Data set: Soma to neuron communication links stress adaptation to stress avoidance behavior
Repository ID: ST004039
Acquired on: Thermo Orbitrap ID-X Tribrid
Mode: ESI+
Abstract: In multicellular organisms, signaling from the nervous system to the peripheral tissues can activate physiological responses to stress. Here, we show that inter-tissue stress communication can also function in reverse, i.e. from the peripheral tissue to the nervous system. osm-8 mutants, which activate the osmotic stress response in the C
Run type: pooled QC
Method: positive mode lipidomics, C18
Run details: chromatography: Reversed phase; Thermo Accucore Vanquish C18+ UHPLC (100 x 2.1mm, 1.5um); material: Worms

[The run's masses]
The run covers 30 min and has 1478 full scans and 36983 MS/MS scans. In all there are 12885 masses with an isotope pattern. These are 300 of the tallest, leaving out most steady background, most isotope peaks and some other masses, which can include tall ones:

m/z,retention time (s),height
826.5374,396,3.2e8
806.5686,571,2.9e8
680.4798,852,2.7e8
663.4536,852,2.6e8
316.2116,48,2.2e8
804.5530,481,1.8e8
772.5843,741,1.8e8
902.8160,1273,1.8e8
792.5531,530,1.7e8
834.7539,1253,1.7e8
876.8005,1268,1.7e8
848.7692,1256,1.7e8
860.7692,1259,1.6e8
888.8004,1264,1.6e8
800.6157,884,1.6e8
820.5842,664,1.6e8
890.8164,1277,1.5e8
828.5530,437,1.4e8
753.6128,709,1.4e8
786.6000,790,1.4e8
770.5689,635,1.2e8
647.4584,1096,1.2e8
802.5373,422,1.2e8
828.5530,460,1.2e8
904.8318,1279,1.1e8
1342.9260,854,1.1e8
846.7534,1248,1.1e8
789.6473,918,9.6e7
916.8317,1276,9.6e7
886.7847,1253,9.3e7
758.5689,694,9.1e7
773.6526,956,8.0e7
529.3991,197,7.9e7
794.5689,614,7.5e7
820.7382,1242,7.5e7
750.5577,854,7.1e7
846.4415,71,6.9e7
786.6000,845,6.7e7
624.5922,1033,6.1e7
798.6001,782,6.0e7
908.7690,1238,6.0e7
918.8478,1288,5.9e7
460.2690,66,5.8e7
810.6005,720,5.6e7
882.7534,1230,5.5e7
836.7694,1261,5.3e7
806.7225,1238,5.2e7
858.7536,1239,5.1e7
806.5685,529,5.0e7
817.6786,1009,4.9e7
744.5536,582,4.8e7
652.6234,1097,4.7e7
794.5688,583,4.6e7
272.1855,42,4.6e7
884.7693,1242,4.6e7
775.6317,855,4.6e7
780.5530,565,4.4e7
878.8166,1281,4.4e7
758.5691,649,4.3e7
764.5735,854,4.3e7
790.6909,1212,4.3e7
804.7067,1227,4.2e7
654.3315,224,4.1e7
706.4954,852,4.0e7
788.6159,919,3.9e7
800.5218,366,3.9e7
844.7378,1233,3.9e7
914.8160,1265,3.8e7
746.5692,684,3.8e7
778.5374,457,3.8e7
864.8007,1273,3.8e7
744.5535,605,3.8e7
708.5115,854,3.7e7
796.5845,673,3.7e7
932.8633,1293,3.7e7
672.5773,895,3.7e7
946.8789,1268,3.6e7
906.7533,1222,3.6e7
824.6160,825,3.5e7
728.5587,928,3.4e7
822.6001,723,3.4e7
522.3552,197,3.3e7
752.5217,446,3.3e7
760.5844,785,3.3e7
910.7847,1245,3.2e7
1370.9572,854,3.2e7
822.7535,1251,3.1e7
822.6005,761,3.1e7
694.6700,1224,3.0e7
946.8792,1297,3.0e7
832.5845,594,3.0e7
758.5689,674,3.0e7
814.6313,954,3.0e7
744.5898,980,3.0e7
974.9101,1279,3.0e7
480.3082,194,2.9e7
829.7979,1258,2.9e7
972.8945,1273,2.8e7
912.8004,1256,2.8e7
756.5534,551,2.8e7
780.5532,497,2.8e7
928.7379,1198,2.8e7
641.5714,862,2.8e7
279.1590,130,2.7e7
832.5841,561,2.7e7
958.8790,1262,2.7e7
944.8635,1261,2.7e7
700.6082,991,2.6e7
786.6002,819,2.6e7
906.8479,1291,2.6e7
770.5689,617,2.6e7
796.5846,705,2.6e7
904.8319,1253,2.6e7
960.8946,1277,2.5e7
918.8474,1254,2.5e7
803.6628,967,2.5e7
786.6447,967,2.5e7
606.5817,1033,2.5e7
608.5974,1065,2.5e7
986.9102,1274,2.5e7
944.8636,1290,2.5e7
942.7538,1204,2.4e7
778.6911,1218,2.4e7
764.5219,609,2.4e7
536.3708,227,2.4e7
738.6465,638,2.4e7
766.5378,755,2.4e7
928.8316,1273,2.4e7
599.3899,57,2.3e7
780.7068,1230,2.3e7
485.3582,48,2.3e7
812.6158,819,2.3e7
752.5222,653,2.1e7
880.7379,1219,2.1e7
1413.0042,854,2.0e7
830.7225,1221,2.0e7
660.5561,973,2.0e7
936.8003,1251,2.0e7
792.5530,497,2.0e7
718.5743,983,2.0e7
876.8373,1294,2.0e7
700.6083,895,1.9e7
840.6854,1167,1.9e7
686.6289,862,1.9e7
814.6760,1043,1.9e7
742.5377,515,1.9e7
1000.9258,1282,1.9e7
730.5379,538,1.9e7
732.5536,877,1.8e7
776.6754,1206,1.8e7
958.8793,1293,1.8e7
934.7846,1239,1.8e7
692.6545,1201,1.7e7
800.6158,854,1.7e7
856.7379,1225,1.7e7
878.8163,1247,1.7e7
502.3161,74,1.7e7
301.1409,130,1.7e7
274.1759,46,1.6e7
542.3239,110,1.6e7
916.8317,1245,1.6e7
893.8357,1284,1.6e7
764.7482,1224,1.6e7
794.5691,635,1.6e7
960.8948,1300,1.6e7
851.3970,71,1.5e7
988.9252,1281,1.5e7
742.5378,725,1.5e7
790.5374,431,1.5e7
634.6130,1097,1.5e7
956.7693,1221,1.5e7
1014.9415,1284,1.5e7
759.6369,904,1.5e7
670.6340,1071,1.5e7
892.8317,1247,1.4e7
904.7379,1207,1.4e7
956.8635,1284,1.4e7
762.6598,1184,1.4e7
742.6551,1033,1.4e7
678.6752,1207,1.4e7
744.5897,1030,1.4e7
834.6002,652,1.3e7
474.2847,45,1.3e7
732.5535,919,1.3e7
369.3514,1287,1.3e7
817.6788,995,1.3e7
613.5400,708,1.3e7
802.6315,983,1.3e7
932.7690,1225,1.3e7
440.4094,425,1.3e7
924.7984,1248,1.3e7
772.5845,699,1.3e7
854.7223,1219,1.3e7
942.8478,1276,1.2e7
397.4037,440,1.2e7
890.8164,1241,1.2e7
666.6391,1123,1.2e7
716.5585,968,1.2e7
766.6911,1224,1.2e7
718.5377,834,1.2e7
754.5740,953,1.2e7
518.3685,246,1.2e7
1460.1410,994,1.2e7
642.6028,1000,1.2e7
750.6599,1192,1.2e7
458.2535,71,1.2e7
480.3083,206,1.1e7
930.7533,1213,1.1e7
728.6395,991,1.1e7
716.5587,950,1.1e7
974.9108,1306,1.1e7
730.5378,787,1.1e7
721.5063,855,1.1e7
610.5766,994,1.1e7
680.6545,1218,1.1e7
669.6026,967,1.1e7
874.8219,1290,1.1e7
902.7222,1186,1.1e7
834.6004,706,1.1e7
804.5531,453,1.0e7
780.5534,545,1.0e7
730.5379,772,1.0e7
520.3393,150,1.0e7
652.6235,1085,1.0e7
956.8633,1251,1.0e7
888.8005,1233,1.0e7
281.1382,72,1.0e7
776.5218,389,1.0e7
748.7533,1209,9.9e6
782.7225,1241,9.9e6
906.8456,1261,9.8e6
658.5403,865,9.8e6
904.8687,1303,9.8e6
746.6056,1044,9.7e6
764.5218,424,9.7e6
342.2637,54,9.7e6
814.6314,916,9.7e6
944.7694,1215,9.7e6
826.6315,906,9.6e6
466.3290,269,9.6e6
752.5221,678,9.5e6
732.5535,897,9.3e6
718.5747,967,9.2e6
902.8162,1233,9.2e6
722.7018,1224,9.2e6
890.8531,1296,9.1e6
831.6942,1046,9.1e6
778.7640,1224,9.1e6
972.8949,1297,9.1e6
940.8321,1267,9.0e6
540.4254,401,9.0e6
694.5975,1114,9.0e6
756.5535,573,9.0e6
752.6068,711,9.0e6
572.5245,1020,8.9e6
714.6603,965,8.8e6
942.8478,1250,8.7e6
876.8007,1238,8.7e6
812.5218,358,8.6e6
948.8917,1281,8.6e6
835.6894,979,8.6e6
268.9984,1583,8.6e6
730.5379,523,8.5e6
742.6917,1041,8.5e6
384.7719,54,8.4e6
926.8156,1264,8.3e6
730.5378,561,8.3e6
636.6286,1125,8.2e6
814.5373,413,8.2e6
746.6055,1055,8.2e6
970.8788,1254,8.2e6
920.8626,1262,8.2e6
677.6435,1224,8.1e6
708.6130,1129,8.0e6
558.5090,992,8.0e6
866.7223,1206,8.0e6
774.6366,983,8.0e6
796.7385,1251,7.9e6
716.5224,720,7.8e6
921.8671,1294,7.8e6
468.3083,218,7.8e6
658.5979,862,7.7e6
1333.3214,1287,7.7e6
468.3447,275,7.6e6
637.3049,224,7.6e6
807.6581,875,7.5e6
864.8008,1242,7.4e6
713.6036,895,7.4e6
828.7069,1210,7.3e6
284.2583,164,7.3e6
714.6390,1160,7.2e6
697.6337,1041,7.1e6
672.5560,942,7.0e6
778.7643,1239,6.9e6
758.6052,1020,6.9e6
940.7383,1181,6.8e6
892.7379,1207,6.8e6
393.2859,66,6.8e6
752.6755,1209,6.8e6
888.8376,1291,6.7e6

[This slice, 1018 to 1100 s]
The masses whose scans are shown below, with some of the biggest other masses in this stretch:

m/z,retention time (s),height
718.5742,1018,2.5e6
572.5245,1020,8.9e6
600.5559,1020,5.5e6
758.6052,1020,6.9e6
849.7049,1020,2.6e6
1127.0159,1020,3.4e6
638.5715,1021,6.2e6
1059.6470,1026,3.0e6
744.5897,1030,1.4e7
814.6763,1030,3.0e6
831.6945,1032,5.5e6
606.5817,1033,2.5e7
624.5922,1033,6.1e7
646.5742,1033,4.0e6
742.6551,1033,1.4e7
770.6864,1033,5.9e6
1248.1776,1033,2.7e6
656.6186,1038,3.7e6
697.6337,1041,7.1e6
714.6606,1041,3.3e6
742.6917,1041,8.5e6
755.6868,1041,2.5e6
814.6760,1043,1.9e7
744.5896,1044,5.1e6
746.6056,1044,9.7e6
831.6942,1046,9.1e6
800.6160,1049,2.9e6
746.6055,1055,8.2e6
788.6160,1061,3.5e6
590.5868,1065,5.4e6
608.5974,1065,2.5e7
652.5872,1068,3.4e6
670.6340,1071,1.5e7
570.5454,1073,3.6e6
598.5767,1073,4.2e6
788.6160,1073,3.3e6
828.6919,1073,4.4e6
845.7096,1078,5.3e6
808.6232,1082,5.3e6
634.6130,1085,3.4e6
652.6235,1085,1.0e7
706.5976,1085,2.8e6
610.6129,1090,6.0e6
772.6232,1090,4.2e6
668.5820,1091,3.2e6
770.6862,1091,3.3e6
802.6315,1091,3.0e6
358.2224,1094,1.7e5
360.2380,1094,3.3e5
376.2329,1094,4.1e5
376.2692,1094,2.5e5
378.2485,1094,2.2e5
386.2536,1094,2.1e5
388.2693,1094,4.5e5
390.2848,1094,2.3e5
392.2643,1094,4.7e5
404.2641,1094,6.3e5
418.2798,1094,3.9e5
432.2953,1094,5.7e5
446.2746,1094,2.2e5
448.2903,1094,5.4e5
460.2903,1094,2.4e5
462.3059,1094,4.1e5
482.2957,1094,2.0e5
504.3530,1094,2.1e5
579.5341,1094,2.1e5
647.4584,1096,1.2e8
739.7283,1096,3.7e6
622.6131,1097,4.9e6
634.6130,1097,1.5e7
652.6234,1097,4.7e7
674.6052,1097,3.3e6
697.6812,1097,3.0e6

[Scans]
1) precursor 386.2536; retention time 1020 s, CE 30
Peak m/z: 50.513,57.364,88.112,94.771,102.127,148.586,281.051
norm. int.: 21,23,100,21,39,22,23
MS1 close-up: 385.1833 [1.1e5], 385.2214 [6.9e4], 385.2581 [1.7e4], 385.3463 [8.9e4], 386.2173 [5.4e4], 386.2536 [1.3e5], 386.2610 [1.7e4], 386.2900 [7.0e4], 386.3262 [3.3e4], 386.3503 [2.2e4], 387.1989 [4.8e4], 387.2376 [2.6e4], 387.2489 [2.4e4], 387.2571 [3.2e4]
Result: Tentative composition C20H36NO6+. This ion alone may not settle the call. The spectrum may be mixed.
Annotated peaks: 102.127 C6H16N+; 88.112 C5H14N+

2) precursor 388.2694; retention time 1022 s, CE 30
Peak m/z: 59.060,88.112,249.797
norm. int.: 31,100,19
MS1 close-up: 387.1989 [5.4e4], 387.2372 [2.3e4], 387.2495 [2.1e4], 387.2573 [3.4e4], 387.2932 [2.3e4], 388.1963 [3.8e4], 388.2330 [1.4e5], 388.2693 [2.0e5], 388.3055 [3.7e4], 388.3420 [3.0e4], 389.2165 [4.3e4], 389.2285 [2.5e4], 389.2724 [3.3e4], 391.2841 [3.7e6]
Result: Tentative composition C20H38NO6+. This ion alone may not settle the call. The spectrum may be mixed.
Annotated peaks: 88.112 C5H14N+

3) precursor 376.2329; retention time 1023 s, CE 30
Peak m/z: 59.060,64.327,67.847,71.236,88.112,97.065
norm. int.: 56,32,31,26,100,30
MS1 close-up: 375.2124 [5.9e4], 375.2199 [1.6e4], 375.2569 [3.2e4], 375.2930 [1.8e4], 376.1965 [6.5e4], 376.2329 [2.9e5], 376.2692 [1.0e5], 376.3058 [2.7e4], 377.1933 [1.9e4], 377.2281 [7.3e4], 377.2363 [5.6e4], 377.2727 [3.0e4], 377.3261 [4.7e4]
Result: Tentative composition C18H34NO7+. A better scan would help confirm this. Some main peaks are unassigned, so the spectrum may be mixed.

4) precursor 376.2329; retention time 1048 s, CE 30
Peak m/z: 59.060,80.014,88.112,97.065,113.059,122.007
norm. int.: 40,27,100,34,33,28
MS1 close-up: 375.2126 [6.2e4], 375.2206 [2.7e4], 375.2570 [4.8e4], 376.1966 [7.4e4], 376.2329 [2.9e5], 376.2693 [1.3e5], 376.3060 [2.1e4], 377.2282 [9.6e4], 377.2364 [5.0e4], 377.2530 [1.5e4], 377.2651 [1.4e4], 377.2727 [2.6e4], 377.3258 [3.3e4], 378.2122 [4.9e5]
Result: Tentative composition C18H34NO7+. A better scan would help confirm this.
Annotated peaks: 113.059 C6H9O2+; 97.065 C6H9O+; 88.112 C5H14N+

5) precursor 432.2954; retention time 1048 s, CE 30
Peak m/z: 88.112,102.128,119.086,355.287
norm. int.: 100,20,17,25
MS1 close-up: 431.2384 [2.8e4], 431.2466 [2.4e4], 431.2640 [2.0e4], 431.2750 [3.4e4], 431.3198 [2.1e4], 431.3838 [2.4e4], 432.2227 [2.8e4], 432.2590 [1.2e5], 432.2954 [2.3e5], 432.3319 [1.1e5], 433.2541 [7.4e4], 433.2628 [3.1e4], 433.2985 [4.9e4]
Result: Tentative composition C22H42NO7+. The spectrum may be mixed.
Annotated peaks: 119.086 C9H11+; 102.128 C6H16N+; 88.112 C5H14N+
Possible structures for C22H38O7 [M+NH4]+ (probability): Ascorbyl palmitate, CCCCCCCCCCCCCCCC(=O)OCC(O)C1OC(=O)C(O)=C1O, p=14%; none of these, p=86%

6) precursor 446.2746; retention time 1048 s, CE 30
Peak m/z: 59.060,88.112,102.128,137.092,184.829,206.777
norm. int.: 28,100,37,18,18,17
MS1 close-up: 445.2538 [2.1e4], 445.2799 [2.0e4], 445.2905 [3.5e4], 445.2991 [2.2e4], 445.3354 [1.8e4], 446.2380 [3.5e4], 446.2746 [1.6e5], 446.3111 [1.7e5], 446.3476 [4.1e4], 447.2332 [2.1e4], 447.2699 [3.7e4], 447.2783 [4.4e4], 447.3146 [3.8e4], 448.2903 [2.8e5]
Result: Small ions: 102.128 C6H16N+, 88.112 C5H14N+, 59.060 C2H7N2+. The spectrum may be mixed.

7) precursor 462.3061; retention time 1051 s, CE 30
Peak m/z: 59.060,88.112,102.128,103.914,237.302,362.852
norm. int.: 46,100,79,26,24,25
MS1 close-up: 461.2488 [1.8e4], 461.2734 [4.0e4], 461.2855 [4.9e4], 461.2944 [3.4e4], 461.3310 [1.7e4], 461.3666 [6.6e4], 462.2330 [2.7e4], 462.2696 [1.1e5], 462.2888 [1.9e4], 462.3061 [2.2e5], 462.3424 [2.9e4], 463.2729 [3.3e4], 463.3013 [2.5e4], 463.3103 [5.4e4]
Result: Small ions: 102.128 C6H16N+, 88.112 C5H14N+, 59.060 C2H7N2+.

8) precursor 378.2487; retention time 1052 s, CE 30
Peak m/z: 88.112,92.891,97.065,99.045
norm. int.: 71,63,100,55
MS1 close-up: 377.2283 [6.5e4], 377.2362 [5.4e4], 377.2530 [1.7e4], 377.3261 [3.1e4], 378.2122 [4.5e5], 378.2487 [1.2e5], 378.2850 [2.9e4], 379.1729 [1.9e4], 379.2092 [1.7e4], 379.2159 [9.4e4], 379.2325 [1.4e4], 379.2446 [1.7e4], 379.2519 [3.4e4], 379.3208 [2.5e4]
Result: Tentative composition C18H36NO7+. The spectrum may be mixed.
Annotated peaks: 99.045 C5H7O2+; 97.065 C6H9O+; 88.112 C5H14N+

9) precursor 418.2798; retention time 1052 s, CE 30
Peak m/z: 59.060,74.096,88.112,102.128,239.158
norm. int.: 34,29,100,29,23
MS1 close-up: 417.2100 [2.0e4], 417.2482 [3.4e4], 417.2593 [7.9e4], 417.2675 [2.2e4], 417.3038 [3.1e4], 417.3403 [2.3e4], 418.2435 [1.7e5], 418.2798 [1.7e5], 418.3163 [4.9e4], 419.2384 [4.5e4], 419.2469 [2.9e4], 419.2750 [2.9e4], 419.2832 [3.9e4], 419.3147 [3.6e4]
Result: Small ions: 102.128 C6H16N+, 88.112 C5H14N+, 74.096 C4H12N+, 59.060 C2H7N2+. The spectrum may be mixed.

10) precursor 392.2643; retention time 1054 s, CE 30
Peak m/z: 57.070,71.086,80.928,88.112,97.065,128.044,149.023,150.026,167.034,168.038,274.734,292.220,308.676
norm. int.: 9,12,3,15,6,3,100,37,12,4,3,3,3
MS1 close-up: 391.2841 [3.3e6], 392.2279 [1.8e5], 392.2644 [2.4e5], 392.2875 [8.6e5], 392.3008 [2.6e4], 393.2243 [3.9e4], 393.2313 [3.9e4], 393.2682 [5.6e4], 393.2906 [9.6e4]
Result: Tentative composition C19H38NO7+. This ion alone may not settle the call. The spectrum may be mixed.
Annotated peaks: 167.034 C8H7O4+; 149.023 C8H5O3+; 97.065 C6H9O+; 88.112 C5H14N+; 71.086 C5H11+; 57.070 C4H9+

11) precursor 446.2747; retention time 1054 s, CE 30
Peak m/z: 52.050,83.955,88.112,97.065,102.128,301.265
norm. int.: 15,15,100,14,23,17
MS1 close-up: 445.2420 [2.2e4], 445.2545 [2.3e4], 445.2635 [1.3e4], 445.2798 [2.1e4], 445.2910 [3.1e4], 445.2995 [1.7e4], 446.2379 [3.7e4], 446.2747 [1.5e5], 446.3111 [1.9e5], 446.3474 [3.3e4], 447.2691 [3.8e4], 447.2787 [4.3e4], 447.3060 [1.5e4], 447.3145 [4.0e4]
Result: Small ions: 102.128 C6H16N+, 88.112 C5H14N+. Formula candidates: C22H40NO8+ 0.42. The spectrum may be mixed.

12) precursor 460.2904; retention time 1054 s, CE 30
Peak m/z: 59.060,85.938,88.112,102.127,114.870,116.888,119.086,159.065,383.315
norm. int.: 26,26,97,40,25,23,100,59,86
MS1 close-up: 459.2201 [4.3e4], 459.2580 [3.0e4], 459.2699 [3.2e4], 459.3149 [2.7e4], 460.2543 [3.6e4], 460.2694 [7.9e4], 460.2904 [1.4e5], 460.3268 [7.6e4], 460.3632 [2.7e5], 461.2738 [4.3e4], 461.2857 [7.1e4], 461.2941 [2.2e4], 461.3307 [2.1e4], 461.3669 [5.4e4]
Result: Small ions: 159.065 C7H11O4+, 119.086 C9H11+, 102.127 C6H16N+, 88.112 C5H14N+, 59.060 C2H7N2+. The spectrum may be mixed.

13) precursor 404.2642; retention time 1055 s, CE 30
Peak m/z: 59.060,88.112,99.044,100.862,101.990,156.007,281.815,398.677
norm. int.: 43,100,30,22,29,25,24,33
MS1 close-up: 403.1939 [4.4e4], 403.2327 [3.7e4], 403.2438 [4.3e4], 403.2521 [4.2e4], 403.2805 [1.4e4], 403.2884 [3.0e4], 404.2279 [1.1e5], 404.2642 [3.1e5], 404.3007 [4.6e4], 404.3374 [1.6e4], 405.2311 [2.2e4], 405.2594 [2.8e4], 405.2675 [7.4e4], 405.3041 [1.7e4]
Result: Small ions: 99.044 C5H7O2+, 88.112 C5H14N+, 59.060 C2H7N2+.

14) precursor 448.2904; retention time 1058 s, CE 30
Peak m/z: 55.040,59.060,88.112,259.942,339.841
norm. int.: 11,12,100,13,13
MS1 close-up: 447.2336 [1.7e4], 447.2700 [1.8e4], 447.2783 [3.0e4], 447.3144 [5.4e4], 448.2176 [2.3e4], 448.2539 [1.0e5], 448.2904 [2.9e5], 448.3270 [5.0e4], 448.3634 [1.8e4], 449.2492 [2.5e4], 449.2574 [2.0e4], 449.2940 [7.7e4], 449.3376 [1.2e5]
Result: Small ions: 88.112 C5H14N+, 59.060 C2H7N2+.

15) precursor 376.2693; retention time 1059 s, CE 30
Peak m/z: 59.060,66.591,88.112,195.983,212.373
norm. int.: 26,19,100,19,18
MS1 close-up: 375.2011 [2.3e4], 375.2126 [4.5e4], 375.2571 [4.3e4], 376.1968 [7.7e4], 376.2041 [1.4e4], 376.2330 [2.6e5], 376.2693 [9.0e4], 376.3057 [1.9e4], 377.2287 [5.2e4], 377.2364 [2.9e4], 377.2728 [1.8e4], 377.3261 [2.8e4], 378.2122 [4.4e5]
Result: Tentative composition C19H38NO6+. A better scan would help confirm this. The spectrum may be mixed.
Annotated peaks: 88.112 C5H14N+

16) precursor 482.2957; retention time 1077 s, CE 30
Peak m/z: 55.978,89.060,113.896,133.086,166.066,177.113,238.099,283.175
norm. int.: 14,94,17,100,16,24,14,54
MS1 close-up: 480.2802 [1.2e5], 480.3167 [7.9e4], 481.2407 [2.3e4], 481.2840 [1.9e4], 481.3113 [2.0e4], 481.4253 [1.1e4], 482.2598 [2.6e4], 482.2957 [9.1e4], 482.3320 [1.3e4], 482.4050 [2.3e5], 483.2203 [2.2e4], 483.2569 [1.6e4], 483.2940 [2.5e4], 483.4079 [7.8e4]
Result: The ion is C22H44NO10+.
Annotated peaks: 283.175 C12H27O7+; 238.099 C16H14O2+•; 177.113 C8H17O4+; 133.086 C6H13O3+; 89.060 C4H9O2+

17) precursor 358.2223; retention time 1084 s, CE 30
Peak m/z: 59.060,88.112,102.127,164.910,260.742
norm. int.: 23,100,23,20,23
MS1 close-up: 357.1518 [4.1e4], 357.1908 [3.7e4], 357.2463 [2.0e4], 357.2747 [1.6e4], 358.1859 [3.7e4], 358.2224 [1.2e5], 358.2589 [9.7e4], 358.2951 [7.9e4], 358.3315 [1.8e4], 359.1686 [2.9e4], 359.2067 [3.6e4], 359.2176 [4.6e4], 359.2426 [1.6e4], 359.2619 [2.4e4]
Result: Tentative composition C18H32NO6+. A better scan would help confirm this. The spectrum may be mixed.
Annotated peaks: 102.127 C6H16N+; 88.112 C5H14N+

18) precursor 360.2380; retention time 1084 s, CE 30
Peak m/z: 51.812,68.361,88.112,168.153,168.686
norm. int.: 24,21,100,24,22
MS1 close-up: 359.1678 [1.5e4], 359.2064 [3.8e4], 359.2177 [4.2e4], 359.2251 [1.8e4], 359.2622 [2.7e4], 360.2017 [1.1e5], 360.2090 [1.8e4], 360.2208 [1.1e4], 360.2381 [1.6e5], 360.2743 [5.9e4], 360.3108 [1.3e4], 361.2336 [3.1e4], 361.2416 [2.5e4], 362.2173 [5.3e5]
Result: Tentative composition C18H34NO6+. A better scan would help confirm this. The spectrum may be mixed.
Annotated peaks: 88.112 C5H14N+

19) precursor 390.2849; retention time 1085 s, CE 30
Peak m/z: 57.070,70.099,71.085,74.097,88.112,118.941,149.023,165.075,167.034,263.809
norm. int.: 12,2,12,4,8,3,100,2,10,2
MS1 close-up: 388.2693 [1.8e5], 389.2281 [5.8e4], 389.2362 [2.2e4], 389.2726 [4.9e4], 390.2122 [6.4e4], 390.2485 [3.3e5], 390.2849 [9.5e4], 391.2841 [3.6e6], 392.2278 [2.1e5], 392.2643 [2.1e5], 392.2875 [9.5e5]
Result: Tentative composition C20H40NO6+. This ion alone may not settle the call. The spectrum may be mixed.
Annotated peaks: 167.034 C8H7O4+; 149.023 C8H5O3+; 88.112 C5H14N+; 71.085 C5H11+; 57.070 C4H9+

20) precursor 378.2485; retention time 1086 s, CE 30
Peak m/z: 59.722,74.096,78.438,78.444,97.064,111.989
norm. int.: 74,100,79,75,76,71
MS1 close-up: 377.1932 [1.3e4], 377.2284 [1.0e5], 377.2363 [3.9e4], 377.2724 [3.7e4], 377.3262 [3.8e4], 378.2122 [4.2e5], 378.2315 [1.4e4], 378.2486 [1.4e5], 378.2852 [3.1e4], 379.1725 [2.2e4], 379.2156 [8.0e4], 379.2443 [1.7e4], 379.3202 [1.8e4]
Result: Tentative composition C18H36NO7+. A better scan would help confirm this. Some main peaks are unassigned, so the spectrum may be mixed. The spectrum may be mixed.

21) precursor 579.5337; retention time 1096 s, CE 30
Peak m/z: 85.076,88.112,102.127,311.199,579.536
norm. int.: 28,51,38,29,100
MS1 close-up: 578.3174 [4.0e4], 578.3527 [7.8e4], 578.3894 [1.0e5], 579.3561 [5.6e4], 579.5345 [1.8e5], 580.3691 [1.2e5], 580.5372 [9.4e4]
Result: The ion is C37H71O4+. A better scan would help confirm this.

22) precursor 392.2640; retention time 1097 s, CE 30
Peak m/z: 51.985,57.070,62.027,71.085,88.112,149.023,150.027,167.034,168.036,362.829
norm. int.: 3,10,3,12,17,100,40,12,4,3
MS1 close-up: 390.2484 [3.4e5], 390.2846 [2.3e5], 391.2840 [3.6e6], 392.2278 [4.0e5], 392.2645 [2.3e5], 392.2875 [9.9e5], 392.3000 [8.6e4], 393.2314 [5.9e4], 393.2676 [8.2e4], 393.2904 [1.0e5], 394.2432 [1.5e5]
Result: Tentative composition C19H38NO7+. This ion alone may not settle the call. The spectrum may be mixed.
Annotated peaks: 167.034 C8H7O4+; 149.023 C8H5O3+; 88.112 C5H14N+; 71.085 C5H11+; 57.070 C4H9+

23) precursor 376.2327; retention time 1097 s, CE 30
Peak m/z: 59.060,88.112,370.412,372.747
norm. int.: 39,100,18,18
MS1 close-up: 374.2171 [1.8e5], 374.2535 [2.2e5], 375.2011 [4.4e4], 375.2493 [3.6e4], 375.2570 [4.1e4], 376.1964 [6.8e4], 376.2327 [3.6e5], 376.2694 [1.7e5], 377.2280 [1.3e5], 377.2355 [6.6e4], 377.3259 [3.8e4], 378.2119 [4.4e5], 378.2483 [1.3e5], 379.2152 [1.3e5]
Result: Tentative composition C18H34NO7+. This ion alone may not settle the call.
Annotated peaks: 88.112 C5H14N+

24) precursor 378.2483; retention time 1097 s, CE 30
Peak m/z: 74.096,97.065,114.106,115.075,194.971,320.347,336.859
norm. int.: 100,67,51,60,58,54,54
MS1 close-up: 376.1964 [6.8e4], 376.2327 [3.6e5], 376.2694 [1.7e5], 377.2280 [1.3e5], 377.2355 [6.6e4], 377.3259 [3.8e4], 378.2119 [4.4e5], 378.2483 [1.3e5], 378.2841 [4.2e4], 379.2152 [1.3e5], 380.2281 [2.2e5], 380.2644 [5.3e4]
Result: Tentative composition C18H36NO7+. A better scan would help confirm this. The spectrum may be mixed.
Annotated peaks: 115.075 C6H11O2+; 97.065 C6H9O+; 74.096 C4H12N+

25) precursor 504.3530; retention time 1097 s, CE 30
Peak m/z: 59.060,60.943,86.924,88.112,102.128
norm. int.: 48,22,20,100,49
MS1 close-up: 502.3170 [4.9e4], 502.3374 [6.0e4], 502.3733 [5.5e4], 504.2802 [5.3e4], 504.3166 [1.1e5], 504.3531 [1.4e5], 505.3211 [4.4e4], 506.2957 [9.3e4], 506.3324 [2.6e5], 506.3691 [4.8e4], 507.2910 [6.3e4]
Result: Small ions: 102.128 C6H16N+, 88.112 C5H14N+, 59.060 C2H7N2+. The spectrum may be mixed.

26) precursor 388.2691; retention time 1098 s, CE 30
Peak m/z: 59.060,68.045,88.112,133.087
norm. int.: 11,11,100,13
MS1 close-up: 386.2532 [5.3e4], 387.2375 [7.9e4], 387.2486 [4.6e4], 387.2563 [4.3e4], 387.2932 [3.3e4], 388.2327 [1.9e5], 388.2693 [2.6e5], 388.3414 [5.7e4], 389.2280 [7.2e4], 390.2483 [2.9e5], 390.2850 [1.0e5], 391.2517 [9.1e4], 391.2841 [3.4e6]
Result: Tentative composition C20H38NO6+. A better scan would help confirm this.
Annotated peaks: 133.087 C6H13O3+; 88.112 C5H14N+

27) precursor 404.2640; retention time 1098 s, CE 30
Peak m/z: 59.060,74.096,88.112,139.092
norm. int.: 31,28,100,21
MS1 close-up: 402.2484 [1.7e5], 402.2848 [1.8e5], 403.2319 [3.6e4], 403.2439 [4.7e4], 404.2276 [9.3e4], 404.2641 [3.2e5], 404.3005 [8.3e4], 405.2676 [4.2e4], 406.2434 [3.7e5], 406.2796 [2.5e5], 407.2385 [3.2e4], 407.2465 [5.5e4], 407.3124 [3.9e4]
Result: Tentative composition C20H38NO7+. A better scan would help confirm this.
Annotated peaks: 88.112 C5H14N+; 74.096 C4H12N+

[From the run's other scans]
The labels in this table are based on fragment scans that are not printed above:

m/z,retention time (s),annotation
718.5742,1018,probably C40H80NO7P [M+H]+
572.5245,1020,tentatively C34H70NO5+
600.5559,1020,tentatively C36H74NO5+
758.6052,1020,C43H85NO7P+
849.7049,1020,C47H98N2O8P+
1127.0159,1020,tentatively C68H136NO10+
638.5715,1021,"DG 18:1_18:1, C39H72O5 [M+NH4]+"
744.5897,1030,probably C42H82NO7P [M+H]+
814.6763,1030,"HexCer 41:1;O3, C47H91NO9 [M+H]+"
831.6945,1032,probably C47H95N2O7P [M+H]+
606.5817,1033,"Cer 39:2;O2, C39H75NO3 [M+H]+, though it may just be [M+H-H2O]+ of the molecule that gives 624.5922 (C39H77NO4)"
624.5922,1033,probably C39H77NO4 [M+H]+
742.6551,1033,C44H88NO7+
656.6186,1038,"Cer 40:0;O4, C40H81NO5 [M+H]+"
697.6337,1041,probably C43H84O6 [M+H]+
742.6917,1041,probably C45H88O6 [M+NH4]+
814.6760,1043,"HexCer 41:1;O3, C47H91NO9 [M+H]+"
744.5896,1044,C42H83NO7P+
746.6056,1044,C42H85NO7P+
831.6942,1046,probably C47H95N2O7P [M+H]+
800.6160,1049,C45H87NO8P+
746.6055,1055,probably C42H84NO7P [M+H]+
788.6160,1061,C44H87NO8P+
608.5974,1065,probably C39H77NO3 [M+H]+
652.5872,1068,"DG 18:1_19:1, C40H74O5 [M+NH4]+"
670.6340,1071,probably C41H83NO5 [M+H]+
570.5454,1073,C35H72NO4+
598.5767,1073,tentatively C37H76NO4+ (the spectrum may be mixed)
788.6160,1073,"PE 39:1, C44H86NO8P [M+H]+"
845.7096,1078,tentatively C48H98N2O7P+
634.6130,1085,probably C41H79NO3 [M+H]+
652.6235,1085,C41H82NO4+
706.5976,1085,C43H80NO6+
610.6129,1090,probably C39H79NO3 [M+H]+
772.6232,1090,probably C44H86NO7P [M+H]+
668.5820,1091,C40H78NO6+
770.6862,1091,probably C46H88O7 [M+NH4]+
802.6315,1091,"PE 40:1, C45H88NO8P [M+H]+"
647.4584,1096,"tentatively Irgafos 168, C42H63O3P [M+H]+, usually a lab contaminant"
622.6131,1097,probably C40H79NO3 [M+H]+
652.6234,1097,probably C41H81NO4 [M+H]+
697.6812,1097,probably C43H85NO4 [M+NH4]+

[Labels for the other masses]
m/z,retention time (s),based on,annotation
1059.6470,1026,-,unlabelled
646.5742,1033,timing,probably [M+Na]+ of the molecule that gives 624.5922 (C39H77NO4)
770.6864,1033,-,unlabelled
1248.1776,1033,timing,probably [2M+H]+ of the molecule that gives 624.5922 (C39H77NO4)
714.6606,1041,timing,probably [M+NH4]+ of the molecule that gives 697.6337 (C43H84O6)
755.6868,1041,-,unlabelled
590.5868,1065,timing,probably [M+H-H2O]+ of the molecule that gives 608.5974 (C39H77NO3)
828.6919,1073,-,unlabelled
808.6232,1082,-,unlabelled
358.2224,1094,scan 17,tentatively C18H32NO6+ (the spectrum may be mixed)
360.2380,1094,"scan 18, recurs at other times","tentatively C18H34NO6+ (the spectrum may be mixed) (perhaps background, or a peak's tail)"
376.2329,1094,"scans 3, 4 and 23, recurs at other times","tentatively C18H34NO7+ (the spectrum may be mixed) (perhaps background, or a peak's tail)"
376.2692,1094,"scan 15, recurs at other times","tentatively C19H38NO6+ (the spectrum may be mixed) (perhaps background, or a peak's tail)"
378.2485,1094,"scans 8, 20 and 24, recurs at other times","tentatively C18H36NO7+ (the spectrum may be mixed) (perhaps background, or a peak's tail)"
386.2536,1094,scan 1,tentatively C20H36NO6+ (the spectrum may be mixed)
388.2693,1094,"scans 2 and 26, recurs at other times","tentatively C20H38NO6+ (the spectrum may be mixed) (perhaps background, or a peak's tail)"
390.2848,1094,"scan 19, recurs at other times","tentatively C20H40NO6+ (the spectrum may be mixed) (perhaps background, or a peak's tail)"
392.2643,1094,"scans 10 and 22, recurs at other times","tentatively C19H38NO7+ (the spectrum may be mixed) (perhaps background, or a peak's tail)"
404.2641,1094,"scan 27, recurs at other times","tentatively C20H38NO7+ (perhaps background, or a peak's tail)"
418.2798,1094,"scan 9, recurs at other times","unlabelled (perhaps background, or a peak's tail)"
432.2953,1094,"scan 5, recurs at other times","tentatively C22H42NO7+ (the spectrum may be mixed) (perhaps background, or a peak's tail)"
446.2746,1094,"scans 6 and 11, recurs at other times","unlabelled (perhaps background, or a peak's tail)"
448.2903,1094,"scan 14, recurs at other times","unlabelled (perhaps background, or a peak's tail)"
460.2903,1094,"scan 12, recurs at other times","unlabelled (perhaps background, or a peak's tail)"
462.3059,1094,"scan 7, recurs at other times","unlabelled (perhaps background, or a peak's tail)"
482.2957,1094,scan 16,C22H44NO10+
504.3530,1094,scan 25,unlabelled
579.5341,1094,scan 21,probably C37H71O4+
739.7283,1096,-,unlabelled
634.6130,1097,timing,probably [M+H-H2O]+ of the molecule that gives 652.6234 (C41H81NO4)
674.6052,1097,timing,probably [M+Na]+ of the molecule that gives 652.6234 (C41H81NO4)

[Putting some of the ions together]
- At 1033 s, 3 masses probably come from one molecule, C39H77NO4: 624.5922 [M+H]+, 646.5742 [M+Na]+ and 1248.1776 [2M+H]+.
- At 1041 s, 2 masses probably come from one molecule, C43H84O6: 697.6337 [M+H]+ and 714.6606 [M+NH4]+.
- At 1065 s, 2 masses probably come from one molecule, C39H77NO3: 608.5974 [M+H]+ and 590.5868 [M+H-H2O]+.
- At 1097 s, 3 masses probably come from one molecule, C41H81NO4: 652.6234 [M+H]+, 674.6052 [M+Na]+ and 634.6130 [M+H-H2O]+.